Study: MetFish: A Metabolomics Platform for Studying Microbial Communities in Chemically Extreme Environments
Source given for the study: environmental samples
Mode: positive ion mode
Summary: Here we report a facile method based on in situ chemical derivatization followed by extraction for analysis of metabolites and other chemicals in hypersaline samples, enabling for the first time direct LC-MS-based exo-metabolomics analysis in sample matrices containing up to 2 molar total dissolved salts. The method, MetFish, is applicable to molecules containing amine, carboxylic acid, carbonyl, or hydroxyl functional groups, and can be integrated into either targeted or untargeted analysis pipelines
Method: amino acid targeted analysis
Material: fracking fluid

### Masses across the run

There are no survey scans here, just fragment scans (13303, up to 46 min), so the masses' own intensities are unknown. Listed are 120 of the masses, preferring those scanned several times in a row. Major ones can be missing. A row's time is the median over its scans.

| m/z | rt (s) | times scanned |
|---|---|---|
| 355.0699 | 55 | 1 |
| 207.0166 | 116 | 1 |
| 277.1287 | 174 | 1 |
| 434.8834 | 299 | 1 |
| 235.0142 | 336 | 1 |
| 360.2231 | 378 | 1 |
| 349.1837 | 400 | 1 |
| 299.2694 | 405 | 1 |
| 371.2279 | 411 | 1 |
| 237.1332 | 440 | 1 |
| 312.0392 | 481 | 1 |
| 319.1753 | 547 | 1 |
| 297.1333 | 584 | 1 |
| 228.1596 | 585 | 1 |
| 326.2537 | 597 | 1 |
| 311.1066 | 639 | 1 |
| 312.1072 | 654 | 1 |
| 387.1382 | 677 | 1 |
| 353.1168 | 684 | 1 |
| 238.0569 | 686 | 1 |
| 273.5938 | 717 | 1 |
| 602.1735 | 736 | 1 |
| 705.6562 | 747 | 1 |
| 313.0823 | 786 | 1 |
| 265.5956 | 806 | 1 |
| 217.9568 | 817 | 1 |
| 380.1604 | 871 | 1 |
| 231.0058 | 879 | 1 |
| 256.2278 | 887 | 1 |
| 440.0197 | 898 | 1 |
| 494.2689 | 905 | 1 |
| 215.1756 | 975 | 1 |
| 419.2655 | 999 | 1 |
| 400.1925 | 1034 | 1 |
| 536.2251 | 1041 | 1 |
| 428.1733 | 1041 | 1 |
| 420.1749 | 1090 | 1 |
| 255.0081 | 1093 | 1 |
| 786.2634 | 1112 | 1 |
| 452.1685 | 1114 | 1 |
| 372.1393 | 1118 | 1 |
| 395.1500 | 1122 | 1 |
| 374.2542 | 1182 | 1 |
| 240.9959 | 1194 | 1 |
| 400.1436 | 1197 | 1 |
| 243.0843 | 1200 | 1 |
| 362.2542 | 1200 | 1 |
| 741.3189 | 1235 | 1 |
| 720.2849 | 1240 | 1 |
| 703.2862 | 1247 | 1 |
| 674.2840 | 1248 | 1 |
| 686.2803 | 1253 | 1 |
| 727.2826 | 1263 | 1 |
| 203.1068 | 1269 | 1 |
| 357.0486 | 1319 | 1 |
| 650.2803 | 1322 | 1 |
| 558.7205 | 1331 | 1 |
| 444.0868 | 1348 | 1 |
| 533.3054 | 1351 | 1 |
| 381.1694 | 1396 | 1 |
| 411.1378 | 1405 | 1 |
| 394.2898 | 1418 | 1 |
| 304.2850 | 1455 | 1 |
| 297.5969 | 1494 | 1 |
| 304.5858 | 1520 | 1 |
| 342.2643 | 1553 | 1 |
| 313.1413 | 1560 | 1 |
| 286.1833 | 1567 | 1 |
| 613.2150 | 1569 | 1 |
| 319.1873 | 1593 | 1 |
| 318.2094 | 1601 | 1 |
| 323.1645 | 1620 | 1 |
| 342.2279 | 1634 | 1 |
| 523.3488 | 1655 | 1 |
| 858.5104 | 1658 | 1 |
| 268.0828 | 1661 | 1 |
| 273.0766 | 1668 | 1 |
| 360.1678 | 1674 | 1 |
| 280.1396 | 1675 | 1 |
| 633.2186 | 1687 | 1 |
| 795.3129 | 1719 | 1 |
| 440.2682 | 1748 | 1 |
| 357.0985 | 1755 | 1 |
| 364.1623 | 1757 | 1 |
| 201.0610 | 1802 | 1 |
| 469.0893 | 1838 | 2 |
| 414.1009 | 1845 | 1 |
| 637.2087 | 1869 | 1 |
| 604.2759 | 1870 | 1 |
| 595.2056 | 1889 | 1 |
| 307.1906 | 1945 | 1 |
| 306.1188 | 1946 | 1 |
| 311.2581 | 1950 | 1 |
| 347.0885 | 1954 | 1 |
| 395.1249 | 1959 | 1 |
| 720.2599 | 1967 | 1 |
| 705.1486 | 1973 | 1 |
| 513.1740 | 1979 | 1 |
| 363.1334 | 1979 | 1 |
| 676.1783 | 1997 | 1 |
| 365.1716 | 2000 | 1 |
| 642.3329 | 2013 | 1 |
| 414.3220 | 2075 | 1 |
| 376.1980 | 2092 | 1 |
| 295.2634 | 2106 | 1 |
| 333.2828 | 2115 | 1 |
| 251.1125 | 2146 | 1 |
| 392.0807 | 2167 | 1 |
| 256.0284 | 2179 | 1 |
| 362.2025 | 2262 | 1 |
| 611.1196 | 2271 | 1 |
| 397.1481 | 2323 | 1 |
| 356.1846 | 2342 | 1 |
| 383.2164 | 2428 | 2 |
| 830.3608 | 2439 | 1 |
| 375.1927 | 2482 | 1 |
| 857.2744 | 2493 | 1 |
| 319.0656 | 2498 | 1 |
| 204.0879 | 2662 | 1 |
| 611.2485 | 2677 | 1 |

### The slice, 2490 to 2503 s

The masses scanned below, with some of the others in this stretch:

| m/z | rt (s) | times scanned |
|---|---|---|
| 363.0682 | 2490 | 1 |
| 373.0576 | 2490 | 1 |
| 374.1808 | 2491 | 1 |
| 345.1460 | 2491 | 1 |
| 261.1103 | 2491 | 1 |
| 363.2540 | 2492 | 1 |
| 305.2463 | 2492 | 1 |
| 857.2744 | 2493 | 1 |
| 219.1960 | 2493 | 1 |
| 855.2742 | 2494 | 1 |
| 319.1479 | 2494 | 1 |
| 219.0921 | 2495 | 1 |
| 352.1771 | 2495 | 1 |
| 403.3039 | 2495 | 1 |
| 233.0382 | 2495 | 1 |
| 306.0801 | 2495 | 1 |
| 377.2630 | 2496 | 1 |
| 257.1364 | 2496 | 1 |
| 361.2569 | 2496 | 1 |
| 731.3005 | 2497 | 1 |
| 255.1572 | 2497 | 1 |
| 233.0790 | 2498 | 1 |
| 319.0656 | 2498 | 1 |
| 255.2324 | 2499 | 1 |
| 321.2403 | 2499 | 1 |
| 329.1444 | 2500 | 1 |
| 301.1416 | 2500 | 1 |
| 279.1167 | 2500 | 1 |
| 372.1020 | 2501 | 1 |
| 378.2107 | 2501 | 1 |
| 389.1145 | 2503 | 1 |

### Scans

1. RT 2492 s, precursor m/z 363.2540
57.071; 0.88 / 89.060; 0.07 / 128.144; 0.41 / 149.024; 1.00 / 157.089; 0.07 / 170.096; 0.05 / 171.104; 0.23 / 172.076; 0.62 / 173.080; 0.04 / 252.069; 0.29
Likely formula C22H34O4 ([M+H]+, ion C22H35O4+). Likely class: Benzene and substituted derivatives.
Structure candidates for C22H34O4 [M+H]+, most likely first: Diisoheptyl phthalate, CC(C)CCCCOC(=O)c1ccccc1C(=O)OCCCCC(C)C (0.21); Diheptyl phthalate, CCCCCCCOC(=O)c1ccccc1C(=O)OCCCCCCC (0.17); not listed (0.62)
Assigned peaks: 149.024 C8H5O3+; 57.071 C4H9+

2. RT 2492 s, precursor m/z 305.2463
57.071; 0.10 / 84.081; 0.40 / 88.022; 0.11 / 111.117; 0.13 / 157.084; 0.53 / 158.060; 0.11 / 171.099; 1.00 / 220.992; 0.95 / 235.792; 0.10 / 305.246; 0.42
Small ions: 111.117 C8H15+, 84.081 C5H10N+, 57.071 C4H9+. Formula: undetermined. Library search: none.

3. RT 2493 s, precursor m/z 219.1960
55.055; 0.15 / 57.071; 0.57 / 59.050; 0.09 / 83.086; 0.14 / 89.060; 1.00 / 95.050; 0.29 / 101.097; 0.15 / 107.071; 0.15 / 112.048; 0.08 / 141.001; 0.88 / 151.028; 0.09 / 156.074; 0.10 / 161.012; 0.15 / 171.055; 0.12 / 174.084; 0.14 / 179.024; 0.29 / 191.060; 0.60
Tentative composition C12H27O3+. This spectrum alone may not be enough to confirm it.

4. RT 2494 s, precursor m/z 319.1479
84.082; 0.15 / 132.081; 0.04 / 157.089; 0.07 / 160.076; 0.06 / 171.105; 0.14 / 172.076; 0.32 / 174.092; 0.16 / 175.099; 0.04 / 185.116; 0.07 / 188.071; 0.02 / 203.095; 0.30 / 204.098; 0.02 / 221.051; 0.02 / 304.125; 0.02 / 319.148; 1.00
Candidate ion formulas, none certain: C17H23N2O2S+ 0.63. Top candidate: [M+H]+ of C17H22N2O2S. If C17H23N2O2S+: assigned ions: 188.071 C11H10NO2+, 172.076 C11H10NO+, 160.076 C10H10NO+, 132.081 C9H10N+, 84.082 C5H10N+. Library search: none.

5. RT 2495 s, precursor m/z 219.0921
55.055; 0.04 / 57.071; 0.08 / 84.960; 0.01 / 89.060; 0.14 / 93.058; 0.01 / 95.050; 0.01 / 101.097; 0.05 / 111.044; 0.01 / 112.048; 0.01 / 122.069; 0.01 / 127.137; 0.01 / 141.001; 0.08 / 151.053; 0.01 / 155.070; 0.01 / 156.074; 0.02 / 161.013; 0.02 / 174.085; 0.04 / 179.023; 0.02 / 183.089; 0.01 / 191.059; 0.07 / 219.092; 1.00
Small ions: 101.097 C6H13O+, 95.050 C6H7O+, 89.060 C4H9O2+, 57.071 C4H9+, 55.055 C4H7+. Formula: undetermined. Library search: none.

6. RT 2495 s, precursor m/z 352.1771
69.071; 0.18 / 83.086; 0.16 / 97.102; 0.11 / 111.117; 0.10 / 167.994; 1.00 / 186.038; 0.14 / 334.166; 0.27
Tentatively 1-(1,3-benzothiazol-2-ylsulfanyl)dodecan-2-ol, CCCCCCCCCCC(O)CSc1nc2ccccc2s1 or a related isomer (C19H29NOS2, [M+H]+). Likely class: Benzothiazoles.
Structure candidates for C19H29NOS2 [M+H]+, most likely first: 1-(1,3-benzothiazol-2-ylsulfanyl)dodecan-2-ol, CCCCCCCCCCC(O)CSc1nc2ccccc2s1 (0.33); CCCCCCCCCC(C)(O)CSc1nc2ccccc2s1 (in silico) (0.03); not listed (0.64)
Assigned peaks: 334.166 C19H28NS2+ loss of H2O; 186.038 C11H8NS+; 167.994 C7H6NS2+; 111.117 C8H15+; 97.102 C7H13+; 83.086 C6H11+; 69.071 C5H9+

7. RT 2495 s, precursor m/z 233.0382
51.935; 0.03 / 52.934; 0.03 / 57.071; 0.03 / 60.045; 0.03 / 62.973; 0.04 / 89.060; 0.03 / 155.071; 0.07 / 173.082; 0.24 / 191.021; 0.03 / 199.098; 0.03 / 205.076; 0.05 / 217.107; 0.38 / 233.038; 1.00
Formula: undetermined. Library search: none.

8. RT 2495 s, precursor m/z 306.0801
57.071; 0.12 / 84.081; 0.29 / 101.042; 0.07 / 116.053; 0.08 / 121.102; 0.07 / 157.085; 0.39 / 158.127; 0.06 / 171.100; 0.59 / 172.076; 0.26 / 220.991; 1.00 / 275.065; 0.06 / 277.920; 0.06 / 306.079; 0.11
Candidate ion formulas, none certain: C9H17NNaO9+ 0.56. Top candidate: [M+Na]+ of C9H17NO9. If C9H17NNaO9+: fragment formulas: 157.085 C6H14NaO3+, 84.081 C5H10N+, 57.071 C4H9+. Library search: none.

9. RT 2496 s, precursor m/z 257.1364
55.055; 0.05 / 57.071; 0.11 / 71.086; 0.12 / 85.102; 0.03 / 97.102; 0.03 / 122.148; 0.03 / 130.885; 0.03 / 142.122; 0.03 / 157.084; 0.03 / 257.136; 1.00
Small ions: 97.102 C7H13+, 85.102 C6H13+, 71.086 C5H11+, 57.071 C4H9+, 55.055 C4H7+. Formula: undetermined. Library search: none.

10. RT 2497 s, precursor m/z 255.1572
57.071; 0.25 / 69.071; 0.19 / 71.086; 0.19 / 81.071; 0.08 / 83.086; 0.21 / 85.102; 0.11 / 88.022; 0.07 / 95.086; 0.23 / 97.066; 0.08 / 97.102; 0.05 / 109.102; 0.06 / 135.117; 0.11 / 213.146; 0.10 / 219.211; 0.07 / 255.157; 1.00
Neutral losses: C2H2O to 213.146. Small ions: 97.102 C7H13+, 85.102 C6H13+, 83.086 C6H11+, 71.086 C5H11+, 69.071 C5H9+, 57.071 C4H9+. Candidate ion formulas, none certain: C12H24NaO4+ 0.20. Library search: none.

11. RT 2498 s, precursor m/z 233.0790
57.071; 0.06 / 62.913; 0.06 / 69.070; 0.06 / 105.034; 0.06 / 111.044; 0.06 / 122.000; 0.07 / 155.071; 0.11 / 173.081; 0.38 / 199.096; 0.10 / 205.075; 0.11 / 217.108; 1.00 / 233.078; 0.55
Small ions: 111.044 C6H7O2+, 69.070 C5H9+, 57.071 C4H9+. Formula: undetermined. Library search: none.

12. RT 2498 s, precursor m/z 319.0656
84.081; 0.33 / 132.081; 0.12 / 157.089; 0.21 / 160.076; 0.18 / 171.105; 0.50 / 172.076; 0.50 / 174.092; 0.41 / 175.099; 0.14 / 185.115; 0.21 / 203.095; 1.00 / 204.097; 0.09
Small ions: 84.081 C5H10N+. Formula: undetermined. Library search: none.

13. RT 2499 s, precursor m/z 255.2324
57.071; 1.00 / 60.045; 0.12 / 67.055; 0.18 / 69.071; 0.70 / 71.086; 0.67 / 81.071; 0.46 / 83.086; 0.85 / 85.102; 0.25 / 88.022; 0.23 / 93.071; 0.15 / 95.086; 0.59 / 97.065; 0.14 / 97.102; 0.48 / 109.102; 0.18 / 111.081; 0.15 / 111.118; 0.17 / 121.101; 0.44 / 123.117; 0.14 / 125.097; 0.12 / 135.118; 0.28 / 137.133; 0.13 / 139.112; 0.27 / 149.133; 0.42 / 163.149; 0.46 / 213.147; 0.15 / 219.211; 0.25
Ion formula C16H31O2+; adduct and structure open. Likely class: Fatty Acyls.
Assigned peaks: 139.112 C9H15O+; 137.133 C10H17+; 135.118 C10H15+; 125.097 C8H13O+; 123.117 C9H15+; 121.101 C9H13+; 111.118 C8H15+; 111.081 C7H11O+; 109.102 C8H13+; 97.102 C7H13+; 97.065 C6H9O+; 95.086 C7H11+; 93.071 C7H9+; 85.102 C6H13+; 83.086 C6H11+; 81.071 C6H9+; 71.086 C5H11+; 69.071 C5H9+; 67.055 C5H7+; 57.071 C4H9+

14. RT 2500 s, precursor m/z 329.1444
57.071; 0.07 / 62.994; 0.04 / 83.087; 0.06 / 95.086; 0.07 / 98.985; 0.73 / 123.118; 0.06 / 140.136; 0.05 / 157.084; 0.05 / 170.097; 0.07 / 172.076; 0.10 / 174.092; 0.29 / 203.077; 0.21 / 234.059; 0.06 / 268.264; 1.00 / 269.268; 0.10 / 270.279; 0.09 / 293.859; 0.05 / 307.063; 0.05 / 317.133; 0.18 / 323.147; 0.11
Small ions: 123.118 C9H15+, 95.086 C7H11+, 57.071 C4H9+. Formula: undetermined. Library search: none.

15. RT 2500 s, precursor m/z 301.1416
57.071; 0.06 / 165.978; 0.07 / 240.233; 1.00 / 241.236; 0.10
Ion formula C16H22NaO4+; adduct and structure open. This ion alone may not settle the call.

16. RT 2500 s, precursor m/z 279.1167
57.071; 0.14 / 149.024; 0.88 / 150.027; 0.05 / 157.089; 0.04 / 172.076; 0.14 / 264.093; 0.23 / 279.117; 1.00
Likely formula C14H18N2O2S ([M+H]+, ion C14H19N2O2S+).

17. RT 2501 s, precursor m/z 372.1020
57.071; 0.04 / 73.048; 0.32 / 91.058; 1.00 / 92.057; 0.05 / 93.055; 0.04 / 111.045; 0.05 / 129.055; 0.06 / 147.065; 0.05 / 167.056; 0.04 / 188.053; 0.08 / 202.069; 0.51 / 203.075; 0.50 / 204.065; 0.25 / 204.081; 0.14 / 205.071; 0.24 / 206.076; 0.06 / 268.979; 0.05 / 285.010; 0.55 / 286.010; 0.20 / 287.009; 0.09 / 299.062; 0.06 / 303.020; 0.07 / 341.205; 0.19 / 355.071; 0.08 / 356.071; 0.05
Reads as metal adduct ion.

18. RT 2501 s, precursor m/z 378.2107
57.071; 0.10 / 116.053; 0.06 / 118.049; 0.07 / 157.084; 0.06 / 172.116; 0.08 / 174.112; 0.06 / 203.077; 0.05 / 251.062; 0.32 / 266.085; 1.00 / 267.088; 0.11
Small ions: 57.071 C4H9+. Candidate ion formulas, none certain: C21H32NO3S+ 0.22; C15H33NNaO8+ 0.20. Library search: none.

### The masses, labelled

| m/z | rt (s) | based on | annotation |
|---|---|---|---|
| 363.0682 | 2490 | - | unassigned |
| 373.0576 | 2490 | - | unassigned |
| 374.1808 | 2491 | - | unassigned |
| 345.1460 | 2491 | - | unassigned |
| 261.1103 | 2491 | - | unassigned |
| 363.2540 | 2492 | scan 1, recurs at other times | probably C22H34O4 [M+H]+ (perhaps background, or a peak's tail) |
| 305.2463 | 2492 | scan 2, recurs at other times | unassigned (perhaps background, or a peak's tail) |
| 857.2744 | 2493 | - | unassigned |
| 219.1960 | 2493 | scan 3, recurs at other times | tentatively C12H27O3+ (perhaps background, or a peak's tail) |
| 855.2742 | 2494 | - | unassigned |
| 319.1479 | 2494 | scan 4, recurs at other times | unassigned (perhaps background, or a peak's tail) |
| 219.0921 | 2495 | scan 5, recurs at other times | unassigned (perhaps background, or a peak's tail) |
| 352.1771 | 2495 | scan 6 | tentatively 1-(1,3-benzothiazol-2-ylsulfanyl)dodecan-2-ol or an isomer, C19H29NOS2 [M+H]+ |
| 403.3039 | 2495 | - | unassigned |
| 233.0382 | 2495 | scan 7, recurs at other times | unassigned (perhaps background, or a peak's tail) |
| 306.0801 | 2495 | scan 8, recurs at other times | unassigned (perhaps background, or a peak's tail) |
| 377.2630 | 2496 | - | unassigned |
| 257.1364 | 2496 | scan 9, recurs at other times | unassigned (perhaps background, or a peak's tail) |
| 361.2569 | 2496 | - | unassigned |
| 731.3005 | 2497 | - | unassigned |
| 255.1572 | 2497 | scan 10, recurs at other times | unassigned (perhaps background, or a peak's tail) |
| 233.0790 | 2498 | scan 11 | unassigned |
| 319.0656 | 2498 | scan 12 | unassigned |
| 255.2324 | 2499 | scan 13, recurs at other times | C16H31O2+ (perhaps background, or a peak's tail) |
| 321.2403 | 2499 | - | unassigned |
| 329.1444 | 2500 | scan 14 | unassigned |
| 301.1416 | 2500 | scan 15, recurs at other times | probably C16H22NaO4+ (perhaps background, or a peak's tail) |
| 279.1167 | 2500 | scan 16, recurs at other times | probably C14H18N2O2S [M+H]+ (perhaps background, or a peak's tail) |
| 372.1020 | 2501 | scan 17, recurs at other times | probably a metal adduct ion (perhaps background, or a peak's tail) |
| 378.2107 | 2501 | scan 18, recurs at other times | unassigned (perhaps background, or a peak's tail) |
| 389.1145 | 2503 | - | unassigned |